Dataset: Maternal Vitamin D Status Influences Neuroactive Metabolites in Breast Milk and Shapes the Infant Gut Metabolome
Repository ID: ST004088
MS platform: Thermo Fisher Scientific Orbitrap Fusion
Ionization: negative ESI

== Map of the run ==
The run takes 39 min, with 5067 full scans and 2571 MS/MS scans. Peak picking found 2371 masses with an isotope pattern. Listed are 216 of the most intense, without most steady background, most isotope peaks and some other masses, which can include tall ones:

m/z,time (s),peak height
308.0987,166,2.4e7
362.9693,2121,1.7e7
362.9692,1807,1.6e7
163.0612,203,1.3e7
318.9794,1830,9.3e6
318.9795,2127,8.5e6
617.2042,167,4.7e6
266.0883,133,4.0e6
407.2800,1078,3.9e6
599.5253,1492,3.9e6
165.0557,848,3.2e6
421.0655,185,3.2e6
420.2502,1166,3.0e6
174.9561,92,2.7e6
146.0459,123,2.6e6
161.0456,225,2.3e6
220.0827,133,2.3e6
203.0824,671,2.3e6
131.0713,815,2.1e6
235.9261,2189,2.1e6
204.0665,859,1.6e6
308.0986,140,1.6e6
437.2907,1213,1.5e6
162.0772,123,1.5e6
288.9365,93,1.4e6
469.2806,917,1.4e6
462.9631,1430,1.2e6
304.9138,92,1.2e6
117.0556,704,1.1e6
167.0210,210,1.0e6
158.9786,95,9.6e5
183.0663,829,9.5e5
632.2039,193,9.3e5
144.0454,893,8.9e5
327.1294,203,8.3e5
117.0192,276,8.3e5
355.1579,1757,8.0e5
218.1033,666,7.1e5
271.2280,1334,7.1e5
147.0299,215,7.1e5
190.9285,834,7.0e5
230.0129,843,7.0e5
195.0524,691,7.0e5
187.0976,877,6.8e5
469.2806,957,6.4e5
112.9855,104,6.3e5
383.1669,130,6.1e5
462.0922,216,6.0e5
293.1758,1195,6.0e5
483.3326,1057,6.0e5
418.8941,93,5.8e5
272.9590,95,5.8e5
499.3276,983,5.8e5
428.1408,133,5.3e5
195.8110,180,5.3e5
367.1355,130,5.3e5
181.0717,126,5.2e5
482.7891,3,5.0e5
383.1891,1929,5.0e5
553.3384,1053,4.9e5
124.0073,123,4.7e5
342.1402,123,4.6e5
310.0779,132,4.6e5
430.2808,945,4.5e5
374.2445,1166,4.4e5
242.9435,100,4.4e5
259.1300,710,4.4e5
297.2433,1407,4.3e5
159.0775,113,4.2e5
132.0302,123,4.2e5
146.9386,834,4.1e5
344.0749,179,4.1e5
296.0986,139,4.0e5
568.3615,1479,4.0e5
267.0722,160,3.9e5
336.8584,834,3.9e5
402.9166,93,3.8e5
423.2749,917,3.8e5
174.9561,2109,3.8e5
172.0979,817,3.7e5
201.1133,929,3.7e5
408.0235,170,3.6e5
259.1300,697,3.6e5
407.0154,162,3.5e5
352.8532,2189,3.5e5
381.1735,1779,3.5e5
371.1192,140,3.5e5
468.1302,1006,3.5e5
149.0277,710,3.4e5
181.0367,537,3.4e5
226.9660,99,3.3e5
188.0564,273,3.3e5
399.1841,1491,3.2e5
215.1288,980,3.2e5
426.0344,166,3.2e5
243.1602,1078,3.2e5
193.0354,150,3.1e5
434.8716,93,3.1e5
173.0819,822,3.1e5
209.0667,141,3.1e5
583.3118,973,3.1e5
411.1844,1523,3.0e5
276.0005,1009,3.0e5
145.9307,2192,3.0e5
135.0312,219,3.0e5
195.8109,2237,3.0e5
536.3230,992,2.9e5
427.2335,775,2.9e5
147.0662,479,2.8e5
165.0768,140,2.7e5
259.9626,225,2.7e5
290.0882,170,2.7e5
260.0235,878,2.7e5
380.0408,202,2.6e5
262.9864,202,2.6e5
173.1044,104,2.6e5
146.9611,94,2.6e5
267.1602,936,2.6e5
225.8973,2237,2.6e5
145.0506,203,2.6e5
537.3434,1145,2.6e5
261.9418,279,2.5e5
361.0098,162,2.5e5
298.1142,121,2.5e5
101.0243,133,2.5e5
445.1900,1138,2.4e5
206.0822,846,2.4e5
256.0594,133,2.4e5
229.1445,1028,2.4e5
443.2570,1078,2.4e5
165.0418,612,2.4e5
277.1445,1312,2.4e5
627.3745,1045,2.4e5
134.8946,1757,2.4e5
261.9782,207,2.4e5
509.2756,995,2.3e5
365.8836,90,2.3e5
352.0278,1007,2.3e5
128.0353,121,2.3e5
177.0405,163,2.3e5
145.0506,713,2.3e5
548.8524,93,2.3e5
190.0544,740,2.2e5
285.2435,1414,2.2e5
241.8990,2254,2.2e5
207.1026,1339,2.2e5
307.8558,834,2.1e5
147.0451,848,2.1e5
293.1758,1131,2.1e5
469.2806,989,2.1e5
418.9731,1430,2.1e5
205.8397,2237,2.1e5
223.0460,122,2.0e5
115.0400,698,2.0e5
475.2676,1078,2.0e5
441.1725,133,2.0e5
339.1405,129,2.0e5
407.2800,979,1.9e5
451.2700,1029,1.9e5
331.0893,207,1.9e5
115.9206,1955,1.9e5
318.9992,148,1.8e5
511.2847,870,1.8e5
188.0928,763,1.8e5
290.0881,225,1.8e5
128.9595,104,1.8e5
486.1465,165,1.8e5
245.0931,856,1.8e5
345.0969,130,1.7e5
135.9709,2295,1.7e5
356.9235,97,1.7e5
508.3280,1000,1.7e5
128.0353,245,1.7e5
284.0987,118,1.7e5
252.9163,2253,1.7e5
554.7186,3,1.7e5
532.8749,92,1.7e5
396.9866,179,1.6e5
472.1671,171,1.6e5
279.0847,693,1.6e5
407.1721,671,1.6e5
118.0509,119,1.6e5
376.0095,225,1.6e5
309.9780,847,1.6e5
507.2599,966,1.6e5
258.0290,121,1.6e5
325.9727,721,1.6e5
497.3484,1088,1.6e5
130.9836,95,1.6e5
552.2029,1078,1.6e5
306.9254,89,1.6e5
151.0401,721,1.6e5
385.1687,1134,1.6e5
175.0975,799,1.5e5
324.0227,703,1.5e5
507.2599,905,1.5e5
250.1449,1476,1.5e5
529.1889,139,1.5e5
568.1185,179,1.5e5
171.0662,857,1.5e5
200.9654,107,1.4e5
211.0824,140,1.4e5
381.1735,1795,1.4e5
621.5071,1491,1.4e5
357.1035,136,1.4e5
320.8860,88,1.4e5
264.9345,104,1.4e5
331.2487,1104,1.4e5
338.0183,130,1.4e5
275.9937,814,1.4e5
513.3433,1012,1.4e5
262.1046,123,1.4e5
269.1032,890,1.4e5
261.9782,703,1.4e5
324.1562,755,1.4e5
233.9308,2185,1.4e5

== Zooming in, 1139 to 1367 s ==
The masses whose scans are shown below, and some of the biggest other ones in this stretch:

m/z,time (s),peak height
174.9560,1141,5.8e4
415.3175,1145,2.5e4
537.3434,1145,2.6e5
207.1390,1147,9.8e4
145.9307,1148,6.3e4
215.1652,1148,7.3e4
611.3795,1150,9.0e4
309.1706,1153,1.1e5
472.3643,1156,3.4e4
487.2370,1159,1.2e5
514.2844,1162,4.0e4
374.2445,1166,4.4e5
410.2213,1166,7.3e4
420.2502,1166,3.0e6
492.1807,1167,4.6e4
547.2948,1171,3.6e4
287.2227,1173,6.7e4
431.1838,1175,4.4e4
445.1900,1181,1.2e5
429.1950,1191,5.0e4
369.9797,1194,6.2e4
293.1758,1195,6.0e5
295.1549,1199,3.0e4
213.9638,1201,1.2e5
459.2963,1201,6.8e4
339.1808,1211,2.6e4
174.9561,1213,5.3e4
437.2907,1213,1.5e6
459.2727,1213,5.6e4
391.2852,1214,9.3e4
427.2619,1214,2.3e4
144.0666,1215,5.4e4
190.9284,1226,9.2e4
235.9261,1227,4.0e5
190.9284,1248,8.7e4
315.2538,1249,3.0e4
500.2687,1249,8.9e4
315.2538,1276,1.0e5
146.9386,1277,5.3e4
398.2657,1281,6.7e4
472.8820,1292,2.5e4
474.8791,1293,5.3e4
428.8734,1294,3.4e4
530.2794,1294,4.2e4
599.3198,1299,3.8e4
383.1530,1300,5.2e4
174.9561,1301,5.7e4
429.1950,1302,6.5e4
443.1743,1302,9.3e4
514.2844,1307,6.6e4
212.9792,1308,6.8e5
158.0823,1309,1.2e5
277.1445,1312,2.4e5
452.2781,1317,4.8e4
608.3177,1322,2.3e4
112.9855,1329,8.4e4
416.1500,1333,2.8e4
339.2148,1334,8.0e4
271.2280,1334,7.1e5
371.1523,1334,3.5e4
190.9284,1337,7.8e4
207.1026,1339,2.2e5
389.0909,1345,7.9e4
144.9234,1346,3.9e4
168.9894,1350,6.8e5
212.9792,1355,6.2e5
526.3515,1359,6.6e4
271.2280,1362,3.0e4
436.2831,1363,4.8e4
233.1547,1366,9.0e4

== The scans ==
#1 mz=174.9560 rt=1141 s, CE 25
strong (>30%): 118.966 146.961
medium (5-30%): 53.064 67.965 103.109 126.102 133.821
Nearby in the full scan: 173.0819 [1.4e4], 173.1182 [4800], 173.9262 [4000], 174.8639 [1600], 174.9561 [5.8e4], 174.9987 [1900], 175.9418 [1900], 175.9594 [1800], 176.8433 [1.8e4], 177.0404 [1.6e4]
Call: Reads as inorganic or metal-containing ion. Estimated probability 0.65.

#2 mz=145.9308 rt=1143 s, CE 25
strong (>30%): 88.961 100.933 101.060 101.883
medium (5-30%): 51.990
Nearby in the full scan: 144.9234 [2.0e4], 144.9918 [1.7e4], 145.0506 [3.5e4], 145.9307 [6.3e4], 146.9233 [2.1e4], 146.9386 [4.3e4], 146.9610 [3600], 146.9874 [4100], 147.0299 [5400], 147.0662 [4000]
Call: Reads as inorganic or metal-containing ion. Estimated probability 0.65.

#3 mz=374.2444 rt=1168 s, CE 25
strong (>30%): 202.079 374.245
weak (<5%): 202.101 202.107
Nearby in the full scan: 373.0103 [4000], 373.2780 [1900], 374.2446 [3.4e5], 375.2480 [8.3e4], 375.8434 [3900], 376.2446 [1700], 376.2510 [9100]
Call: Ion C21H32N3O3-, likely [M-H]- of C21H33N3O3; structure open. This ion alone may not settle the call. Estimated probability 0.77.

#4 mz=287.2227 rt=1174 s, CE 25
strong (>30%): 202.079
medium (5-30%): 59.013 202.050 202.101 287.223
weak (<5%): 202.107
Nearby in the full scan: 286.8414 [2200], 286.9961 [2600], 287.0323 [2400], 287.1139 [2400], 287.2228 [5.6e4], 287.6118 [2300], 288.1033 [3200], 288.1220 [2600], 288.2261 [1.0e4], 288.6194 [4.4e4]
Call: Tentative composition C16H31O4-. Some main peaks are unassigned, so the spectrum may be mixed.

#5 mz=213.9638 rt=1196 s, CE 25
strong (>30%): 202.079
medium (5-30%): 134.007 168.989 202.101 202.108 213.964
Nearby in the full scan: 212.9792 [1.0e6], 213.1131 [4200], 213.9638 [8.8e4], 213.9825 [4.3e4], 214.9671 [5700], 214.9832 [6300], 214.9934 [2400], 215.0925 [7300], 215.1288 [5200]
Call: The ion is C7H4NO3S2-. Some main peaks are unassigned, so the spectrum may be mixed.

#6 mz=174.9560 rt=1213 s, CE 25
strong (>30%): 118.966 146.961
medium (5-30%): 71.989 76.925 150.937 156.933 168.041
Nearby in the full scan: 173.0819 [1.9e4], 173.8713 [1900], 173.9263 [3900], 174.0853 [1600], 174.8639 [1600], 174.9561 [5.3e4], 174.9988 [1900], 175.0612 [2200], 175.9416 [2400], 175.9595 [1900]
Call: Precursor loses CO to 146.961.

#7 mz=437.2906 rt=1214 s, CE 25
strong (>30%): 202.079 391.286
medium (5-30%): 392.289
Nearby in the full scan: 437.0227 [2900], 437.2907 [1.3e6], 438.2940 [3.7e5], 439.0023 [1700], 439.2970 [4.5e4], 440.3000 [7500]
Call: The ion is C25H41O6-. Estimated probability 0.98. Likely class: Steroids and steroid derivatives.
Fragment ions: 391.286 C24H39O4-

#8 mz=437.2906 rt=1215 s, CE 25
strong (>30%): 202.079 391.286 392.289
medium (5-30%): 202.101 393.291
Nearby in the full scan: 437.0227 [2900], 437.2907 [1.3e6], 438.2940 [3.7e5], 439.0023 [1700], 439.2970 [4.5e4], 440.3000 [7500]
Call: Tentative composition C25H41O6-. Estimated probability 0.50.
Fragment ions: 391.286 C24H39O4-

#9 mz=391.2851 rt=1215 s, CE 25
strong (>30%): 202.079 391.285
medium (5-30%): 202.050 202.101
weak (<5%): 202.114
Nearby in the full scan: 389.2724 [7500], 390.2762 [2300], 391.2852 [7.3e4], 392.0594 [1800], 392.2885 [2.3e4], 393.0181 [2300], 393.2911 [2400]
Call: Elutes with scan 7, and the two masses fit one molecule, C24H40O4, as [M+HCOO]- there and [M-H]- here. That would make the ion C24H39O4-.

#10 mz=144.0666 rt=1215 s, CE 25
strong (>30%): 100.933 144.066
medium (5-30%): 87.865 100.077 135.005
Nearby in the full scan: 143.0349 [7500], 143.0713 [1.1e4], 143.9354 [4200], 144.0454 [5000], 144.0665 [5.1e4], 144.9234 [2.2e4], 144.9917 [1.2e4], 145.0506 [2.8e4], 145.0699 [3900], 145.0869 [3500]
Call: Ion C6H10NO3-, likely [M-H]- of C6H11NO3; structure open.

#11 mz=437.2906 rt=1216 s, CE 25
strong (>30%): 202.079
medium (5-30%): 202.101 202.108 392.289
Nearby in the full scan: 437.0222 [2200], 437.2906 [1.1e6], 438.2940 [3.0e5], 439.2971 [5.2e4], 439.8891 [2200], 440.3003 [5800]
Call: Tentative composition C25H41O6-. Estimated probability 0.50.

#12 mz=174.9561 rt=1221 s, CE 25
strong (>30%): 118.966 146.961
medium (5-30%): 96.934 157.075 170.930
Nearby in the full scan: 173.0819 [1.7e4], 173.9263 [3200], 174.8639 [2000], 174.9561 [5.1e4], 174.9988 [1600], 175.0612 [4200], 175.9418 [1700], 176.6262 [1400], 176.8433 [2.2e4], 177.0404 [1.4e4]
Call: Reads as inorganic or metal-containing ion. Estimated probability 0.65.

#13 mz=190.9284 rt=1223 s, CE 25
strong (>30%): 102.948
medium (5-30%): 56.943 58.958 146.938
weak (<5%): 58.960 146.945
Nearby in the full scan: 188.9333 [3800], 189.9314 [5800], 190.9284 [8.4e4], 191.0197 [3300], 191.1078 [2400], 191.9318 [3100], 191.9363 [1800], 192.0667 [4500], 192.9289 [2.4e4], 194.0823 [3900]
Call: Reads as inorganic or metal-containing ion. Estimated probability 0.80.

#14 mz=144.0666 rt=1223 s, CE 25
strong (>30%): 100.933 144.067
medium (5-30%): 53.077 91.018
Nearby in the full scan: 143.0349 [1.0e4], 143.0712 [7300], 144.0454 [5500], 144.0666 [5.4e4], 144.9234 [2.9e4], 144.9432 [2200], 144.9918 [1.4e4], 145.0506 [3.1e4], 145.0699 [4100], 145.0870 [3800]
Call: The ion is C6H10NO3-.

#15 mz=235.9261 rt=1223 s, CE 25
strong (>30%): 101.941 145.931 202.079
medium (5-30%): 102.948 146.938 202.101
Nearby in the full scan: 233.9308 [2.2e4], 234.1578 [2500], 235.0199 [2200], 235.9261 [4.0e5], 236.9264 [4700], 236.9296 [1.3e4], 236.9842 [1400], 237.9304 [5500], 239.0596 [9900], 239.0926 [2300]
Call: Reads as inorganic or metal-containing ion. Estimated probability 0.80.

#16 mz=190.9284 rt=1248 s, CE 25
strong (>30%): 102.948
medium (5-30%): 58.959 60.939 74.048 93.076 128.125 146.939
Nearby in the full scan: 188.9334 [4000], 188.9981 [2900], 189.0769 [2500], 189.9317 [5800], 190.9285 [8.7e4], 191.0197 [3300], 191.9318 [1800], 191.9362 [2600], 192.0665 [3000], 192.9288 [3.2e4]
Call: Reads as inorganic or metal-containing ion. Estimated probability 0.80.

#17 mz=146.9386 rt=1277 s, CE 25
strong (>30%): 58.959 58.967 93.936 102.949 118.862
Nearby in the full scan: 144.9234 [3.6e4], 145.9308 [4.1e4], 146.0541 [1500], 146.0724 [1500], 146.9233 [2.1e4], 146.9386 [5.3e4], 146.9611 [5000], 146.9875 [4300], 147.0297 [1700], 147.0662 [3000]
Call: Reads as inorganic or metal-containing ion. Estimated probability 0.65.

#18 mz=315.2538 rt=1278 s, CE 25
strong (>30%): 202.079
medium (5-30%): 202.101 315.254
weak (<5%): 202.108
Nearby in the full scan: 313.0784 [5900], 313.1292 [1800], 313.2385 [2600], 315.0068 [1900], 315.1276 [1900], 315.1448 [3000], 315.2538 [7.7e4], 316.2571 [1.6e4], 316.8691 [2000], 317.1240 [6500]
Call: Tentative composition C18H35O4-. This ion alone may not settle the call. Some main peaks are unassigned, so the spectrum may be mixed.

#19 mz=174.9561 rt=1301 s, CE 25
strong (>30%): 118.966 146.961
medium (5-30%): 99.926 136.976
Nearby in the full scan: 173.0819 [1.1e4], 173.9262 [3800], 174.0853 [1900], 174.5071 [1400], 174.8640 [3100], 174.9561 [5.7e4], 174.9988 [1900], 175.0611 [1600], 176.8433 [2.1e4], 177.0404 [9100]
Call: Likely calcium adduct ion: CaC3H3O6-. Estimated probability 0.89.

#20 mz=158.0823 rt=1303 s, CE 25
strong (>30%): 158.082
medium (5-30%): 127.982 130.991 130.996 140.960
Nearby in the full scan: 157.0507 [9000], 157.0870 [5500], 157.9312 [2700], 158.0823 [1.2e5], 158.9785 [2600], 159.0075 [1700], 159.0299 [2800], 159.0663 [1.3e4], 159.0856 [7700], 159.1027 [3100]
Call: Tentative composition C7H12NO3-.

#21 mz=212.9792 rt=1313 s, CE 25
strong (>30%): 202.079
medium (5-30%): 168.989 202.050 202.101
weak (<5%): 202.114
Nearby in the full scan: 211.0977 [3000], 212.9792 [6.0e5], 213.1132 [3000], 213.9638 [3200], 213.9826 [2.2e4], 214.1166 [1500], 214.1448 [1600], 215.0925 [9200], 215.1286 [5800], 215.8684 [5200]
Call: The ion is C4F7O2-. Some main peaks are unassigned, so the spectrum may be mixed.

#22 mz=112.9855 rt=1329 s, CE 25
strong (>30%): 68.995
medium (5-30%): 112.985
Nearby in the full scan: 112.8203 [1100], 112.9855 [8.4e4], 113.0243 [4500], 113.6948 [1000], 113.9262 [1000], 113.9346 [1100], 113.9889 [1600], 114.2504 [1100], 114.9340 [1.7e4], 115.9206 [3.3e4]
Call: Ion C2F3O2-, likely [M-H]- of C2HF3O2; structure open. Estimated probability 0.98. Likely class: Carboxylic acids and derivatives.
Fragment ions: 68.995 CF3-; 112.985 C2F3O2- precursor
Possible structures for C2HF3O2 [M-H]- (probability): Trifluoroacetic acid, O=C(O)C(F)(F)F: 0.49; 2,2-difluoro-2-hydroxyacetyl fluoride, O=C(F)C(O)(F)F: 0.10; difluoromethyl carbonofluoridate, O=C(F)OC(F)F: 0.05; other: 0.36

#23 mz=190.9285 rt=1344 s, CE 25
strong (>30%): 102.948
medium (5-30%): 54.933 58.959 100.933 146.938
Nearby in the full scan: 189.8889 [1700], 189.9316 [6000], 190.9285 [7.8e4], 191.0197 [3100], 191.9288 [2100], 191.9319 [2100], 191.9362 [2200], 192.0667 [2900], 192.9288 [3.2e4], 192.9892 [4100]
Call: Reads as inorganic or metal-containing ion. Estimated probability 0.80.

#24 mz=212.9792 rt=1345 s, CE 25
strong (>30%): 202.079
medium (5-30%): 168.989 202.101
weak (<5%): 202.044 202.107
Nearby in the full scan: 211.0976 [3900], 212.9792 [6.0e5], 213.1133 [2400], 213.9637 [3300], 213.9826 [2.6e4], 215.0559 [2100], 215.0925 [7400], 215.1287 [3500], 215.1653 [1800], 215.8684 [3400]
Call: The ion is C4F7O2-. Some main peaks are unassigned, so the spectrum may be mixed.

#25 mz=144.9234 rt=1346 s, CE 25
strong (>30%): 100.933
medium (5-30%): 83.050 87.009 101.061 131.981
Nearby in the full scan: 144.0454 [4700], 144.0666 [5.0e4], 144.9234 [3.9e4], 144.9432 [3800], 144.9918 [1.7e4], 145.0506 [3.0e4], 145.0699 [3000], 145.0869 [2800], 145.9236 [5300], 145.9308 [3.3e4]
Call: Precursor loses CO2 to 100.933. The spectrum may be mixed.

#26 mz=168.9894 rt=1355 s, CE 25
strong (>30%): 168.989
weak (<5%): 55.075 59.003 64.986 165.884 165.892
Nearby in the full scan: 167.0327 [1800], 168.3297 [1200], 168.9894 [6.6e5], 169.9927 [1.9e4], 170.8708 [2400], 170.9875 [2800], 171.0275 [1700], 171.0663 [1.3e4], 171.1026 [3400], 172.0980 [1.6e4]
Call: Reads as inorganic or metal-containing ion. Estimated probability 0.65.

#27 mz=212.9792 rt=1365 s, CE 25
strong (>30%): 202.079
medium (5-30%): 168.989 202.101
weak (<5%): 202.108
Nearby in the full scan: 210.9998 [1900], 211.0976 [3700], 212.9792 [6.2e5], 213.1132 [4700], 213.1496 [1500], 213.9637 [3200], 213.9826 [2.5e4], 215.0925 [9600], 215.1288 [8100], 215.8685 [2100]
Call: The ion is C4F7O2-. Some main peaks are unassigned, so the spectrum may be mixed.

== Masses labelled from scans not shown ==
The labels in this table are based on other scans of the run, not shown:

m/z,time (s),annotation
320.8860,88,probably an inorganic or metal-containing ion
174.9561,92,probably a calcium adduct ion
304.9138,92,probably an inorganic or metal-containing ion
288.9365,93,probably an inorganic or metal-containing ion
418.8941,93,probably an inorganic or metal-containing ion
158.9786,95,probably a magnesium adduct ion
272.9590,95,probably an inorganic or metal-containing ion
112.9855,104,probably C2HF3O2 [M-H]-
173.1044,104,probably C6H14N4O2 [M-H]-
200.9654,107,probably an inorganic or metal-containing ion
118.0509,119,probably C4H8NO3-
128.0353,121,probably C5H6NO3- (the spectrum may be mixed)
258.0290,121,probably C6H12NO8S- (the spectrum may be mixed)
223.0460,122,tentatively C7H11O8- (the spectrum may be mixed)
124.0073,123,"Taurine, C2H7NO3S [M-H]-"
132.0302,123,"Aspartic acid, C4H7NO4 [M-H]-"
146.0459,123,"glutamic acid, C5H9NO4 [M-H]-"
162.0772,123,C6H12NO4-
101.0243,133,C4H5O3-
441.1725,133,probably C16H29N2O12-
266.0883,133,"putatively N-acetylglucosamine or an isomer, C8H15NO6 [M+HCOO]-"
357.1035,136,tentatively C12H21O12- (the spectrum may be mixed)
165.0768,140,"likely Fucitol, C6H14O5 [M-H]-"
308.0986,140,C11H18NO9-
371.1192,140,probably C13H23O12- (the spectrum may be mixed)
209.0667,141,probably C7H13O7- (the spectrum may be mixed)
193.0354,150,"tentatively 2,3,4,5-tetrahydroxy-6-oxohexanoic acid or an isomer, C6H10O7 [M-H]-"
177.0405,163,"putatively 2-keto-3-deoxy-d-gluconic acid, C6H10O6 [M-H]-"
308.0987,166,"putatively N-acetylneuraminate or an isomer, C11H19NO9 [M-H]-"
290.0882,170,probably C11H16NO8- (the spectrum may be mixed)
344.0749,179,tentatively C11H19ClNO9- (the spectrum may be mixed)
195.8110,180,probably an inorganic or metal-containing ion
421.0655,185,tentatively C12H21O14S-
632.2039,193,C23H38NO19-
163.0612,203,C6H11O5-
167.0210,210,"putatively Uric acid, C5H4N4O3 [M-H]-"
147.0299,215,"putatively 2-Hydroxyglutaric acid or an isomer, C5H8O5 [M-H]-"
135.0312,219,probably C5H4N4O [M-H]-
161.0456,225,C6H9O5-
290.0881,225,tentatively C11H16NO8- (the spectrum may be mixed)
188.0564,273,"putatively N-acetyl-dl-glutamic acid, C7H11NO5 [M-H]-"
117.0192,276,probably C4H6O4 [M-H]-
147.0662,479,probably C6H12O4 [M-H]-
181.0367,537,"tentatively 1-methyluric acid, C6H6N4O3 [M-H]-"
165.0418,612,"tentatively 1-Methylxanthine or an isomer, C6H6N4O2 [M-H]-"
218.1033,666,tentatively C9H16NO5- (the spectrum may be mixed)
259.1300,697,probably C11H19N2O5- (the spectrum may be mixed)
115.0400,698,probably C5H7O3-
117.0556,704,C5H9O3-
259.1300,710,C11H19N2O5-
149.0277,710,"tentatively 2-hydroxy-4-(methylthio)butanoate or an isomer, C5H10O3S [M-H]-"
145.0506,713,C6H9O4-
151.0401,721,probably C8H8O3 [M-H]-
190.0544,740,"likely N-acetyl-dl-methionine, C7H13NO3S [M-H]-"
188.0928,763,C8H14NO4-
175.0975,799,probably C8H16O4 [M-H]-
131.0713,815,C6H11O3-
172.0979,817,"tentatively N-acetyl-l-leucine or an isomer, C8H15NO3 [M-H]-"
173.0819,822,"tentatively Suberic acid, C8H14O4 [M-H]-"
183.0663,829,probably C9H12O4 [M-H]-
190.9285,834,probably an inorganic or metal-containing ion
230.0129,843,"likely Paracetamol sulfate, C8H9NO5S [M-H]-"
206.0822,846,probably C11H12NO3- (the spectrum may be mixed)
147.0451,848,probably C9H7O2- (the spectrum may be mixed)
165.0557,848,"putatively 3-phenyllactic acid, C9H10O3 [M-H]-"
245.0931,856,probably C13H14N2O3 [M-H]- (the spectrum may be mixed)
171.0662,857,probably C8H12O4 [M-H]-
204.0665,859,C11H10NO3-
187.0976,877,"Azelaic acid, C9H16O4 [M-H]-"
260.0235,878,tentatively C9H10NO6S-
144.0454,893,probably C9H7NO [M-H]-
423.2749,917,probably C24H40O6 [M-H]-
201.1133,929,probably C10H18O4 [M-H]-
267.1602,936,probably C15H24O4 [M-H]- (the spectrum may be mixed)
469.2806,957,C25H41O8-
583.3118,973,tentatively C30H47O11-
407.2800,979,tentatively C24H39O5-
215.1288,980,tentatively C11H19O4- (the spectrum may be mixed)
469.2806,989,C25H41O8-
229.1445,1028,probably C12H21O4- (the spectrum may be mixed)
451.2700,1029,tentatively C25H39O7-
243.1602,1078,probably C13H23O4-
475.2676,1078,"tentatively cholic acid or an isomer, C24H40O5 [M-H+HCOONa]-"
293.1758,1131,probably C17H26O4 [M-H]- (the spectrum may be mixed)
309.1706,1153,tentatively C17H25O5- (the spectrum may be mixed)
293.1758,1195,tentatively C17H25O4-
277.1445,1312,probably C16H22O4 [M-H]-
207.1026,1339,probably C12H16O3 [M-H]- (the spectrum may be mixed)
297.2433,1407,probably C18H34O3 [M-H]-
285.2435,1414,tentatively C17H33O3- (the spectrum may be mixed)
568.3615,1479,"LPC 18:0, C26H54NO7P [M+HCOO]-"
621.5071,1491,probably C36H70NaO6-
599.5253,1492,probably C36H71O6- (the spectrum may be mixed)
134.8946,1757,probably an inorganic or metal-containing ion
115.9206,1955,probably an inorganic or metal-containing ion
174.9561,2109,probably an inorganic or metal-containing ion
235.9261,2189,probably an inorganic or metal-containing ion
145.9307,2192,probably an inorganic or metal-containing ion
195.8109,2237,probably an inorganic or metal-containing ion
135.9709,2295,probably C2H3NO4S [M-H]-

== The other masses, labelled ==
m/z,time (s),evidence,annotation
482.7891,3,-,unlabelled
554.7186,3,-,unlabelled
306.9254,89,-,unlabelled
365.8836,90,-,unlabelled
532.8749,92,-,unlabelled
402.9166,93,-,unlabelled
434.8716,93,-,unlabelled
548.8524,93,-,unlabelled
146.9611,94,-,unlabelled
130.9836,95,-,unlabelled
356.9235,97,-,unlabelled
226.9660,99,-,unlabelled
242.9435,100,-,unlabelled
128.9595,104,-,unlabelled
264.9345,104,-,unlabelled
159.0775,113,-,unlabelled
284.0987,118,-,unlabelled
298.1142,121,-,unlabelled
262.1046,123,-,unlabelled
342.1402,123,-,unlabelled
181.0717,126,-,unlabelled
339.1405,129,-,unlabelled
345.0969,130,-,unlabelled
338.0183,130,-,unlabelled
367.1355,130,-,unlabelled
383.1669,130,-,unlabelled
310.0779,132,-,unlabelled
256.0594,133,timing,probably [M+Cl]- of the molecule that gives 266.0883 (putatively N-acetylglucosamine or an isomer)
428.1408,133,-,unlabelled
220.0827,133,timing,probably [M-H]- of the molecule that gives 266.0883 (putatively N-acetylglucosamine or an isomer)
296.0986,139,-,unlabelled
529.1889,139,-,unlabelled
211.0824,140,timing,probably [M+HCOO]- of the molecule that gives 165.0768 (likely Fucitol)
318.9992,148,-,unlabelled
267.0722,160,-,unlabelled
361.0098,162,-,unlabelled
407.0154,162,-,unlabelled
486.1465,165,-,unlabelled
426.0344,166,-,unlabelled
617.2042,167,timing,probably [2M-H]- of the molecule that gives 308.0987 (putatively N-acetylneuraminate or an isomer)
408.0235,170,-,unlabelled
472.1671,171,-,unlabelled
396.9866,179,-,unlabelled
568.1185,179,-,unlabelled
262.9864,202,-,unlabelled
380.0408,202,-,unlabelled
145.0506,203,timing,probably [M-H-H2O]- of the molecule that gives 163.0612 (C6H12O5)
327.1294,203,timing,probably [2M-H]- of the molecule that gives 163.0612 (C6H12O5)
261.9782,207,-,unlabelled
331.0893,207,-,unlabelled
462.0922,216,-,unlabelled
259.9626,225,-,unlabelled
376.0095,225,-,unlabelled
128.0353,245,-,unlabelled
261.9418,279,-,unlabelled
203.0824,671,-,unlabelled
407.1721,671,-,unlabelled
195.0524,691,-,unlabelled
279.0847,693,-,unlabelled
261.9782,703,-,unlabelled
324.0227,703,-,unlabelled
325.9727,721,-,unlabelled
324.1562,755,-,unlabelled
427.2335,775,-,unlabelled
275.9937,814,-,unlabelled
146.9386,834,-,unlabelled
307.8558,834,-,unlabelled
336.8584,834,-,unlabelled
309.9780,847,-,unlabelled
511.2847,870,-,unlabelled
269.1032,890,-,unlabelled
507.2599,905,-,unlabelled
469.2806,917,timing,probably [M+HCOO]- of the molecule that gives 423.2749 (C24H40O6)
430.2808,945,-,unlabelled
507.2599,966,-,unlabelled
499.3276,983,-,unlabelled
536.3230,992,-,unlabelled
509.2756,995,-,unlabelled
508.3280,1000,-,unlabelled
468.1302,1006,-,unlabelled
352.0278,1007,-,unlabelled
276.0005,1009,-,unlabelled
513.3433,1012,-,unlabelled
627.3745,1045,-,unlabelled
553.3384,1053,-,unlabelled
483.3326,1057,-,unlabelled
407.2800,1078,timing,probably [M-H]- of the molecule that gives 475.2676 (tentatively cholic acid or an isomer)
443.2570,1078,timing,probably [M+Cl]- of the molecule that gives 475.2676 (tentatively cholic acid or an isomer)
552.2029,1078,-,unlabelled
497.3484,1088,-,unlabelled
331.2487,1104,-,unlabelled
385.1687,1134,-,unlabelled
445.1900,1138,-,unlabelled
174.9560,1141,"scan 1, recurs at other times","probably an inorganic or metal-containing ion (perhaps background, or a peak's tail)"
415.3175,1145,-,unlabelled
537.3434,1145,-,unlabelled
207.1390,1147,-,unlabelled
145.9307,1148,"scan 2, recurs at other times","probably an inorganic or metal-containing ion (perhaps background, or a peak's tail)"
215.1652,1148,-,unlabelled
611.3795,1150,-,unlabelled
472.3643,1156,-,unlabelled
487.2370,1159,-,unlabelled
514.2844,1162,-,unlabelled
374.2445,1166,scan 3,probably C21H33N3O3 [M-H]-
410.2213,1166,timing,probably [M+Cl]- of the molecule that gives 374.2445 (C21H33N3O3)
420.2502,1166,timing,probably [M+HCOO]- of the molecule that gives 374.2445 (C21H33N3O3)
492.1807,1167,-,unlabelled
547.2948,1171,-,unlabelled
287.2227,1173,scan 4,tentatively C16H31O4- (the spectrum may be mixed)
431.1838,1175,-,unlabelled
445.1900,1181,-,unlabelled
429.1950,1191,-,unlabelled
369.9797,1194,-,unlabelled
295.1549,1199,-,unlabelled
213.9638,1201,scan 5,probably C7H4NO3S2- (the spectrum may be mixed)
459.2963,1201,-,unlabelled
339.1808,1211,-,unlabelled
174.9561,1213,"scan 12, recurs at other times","probably an inorganic or metal-containing ion (perhaps background, or a peak's tail)"
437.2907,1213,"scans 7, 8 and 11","C25H41O6-, which with 391.2852, 427.2619 and 459.2727 fits [M+HCOO]- of C24H40O4"
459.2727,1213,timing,probably [M-H+HCOONa]- of the molecule that gives 437.2907 (C24H40O4)
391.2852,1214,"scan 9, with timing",probably [M-H]- of the molecule that gives 437.2907 (C24H40O4)
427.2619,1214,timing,probably [M+Cl]- of the molecule that gives 437.2907 (C24H40O4)
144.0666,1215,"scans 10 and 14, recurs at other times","probably C6H11NO3 [M-H]- (perhaps background, or a peak's tail)"
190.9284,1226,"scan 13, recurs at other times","probably an inorganic or metal-containing ion (perhaps background, or a peak's tail)"
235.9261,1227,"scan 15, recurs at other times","probably an inorganic or metal-containing ion (perhaps background, or a peak's tail)"
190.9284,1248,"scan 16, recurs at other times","probably an inorganic or metal-containing ion (perhaps background, or a peak's tail)"
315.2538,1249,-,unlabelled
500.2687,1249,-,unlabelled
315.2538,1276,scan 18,tentatively C18H35O4- (the spectrum may be mixed)
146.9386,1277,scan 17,probably an inorganic or metal-containing ion
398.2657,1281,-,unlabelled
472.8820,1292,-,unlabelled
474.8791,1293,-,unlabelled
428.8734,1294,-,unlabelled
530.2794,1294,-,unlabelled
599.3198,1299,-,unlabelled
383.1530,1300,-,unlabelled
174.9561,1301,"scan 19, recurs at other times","probably a calcium adduct ion (perhaps background, or a peak's tail)"
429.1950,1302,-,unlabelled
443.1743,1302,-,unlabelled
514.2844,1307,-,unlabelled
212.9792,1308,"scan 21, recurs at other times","probably C4F7O2- (the spectrum may be mixed) (perhaps background, or a peak's tail)"
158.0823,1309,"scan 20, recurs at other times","tentatively C7H12NO3- (perhaps background, or a peak's tail)"
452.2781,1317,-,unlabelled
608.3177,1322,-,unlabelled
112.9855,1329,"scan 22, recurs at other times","probably C2HF3O2 [M-H]- (perhaps background, or a peak's tail)"
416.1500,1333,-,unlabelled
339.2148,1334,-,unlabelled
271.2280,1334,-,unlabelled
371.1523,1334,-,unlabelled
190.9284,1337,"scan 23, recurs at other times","probably an inorganic or metal-containing ion (perhaps background, or a peak's tail)"
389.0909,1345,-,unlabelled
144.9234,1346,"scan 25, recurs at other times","unlabelled (perhaps background, or a peak's tail)"
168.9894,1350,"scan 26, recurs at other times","probably an inorganic or metal-containing ion (perhaps background, or a peak's tail)"
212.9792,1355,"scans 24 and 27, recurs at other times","probably C4F7O2- (the spectrum may be mixed) (perhaps background, or a peak's tail)"
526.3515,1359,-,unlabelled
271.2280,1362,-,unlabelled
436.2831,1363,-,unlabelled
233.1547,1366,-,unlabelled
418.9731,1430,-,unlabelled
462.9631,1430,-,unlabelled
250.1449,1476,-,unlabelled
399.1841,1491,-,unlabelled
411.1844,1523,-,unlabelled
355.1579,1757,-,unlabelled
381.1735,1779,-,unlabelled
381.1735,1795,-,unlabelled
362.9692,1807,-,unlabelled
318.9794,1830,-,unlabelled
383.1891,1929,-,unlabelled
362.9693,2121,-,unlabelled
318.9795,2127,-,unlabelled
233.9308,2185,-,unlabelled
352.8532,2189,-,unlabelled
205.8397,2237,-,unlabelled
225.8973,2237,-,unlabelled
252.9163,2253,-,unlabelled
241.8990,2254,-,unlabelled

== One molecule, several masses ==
- At 133 s, 3 masses probably come from one molecule, putatively N-acetylglucosamine or an isomer (C8H15NO6): 266.0883 [M+HCOO]-, 220.0827 [M-H]- and 256.0594 [M+Cl]-.
- At 140 s, 2 masses probably come from one molecule, likely Fucitol (C6H14O5): 165.0768 [M-H]- and 211.0824 [M+HCOO]-.
- At 166 s, 2 masses probably come from one molecule, putatively N-acetylneuraminate or an isomer (C11H19NO9): 308.0987 [M-H]- and 617.2042 [2M-H]-.
- At 203 s, 3 masses probably come from one molecule, C6H12O5: 163.0612 [M-H]-, 145.0506 [M-H-H2O]- and 327.1294 [2M-H]-.
- At 917 s, 2 masses probably come from one molecule, C24H40O6: 423.2749 [M-H]- and 469.2806 [M+HCOO]-.
- At 1078 s, 3 masses probably come from one molecule, tentatively cholic acid or an isomer (C24H40O5): 475.2676 [M-H+HCOONa]-, 407.2800 [M-H]- and 443.2570 [M+Cl]-.
- At 1166 s, 3 masses probably come from one molecule, C21H33N3O3: 374.2445 [M-H]-, 420.2502 [M+HCOO]- and 410.2213 [M+Cl]-.
- At 1213 s, 4 masses probably come from one molecule, C24H40O4: 437.2907 [M+HCOO]-, 391.2852 [M-H]-, 427.2619 [M+Cl]- and 459.2727 [M-H+HCOONa]-.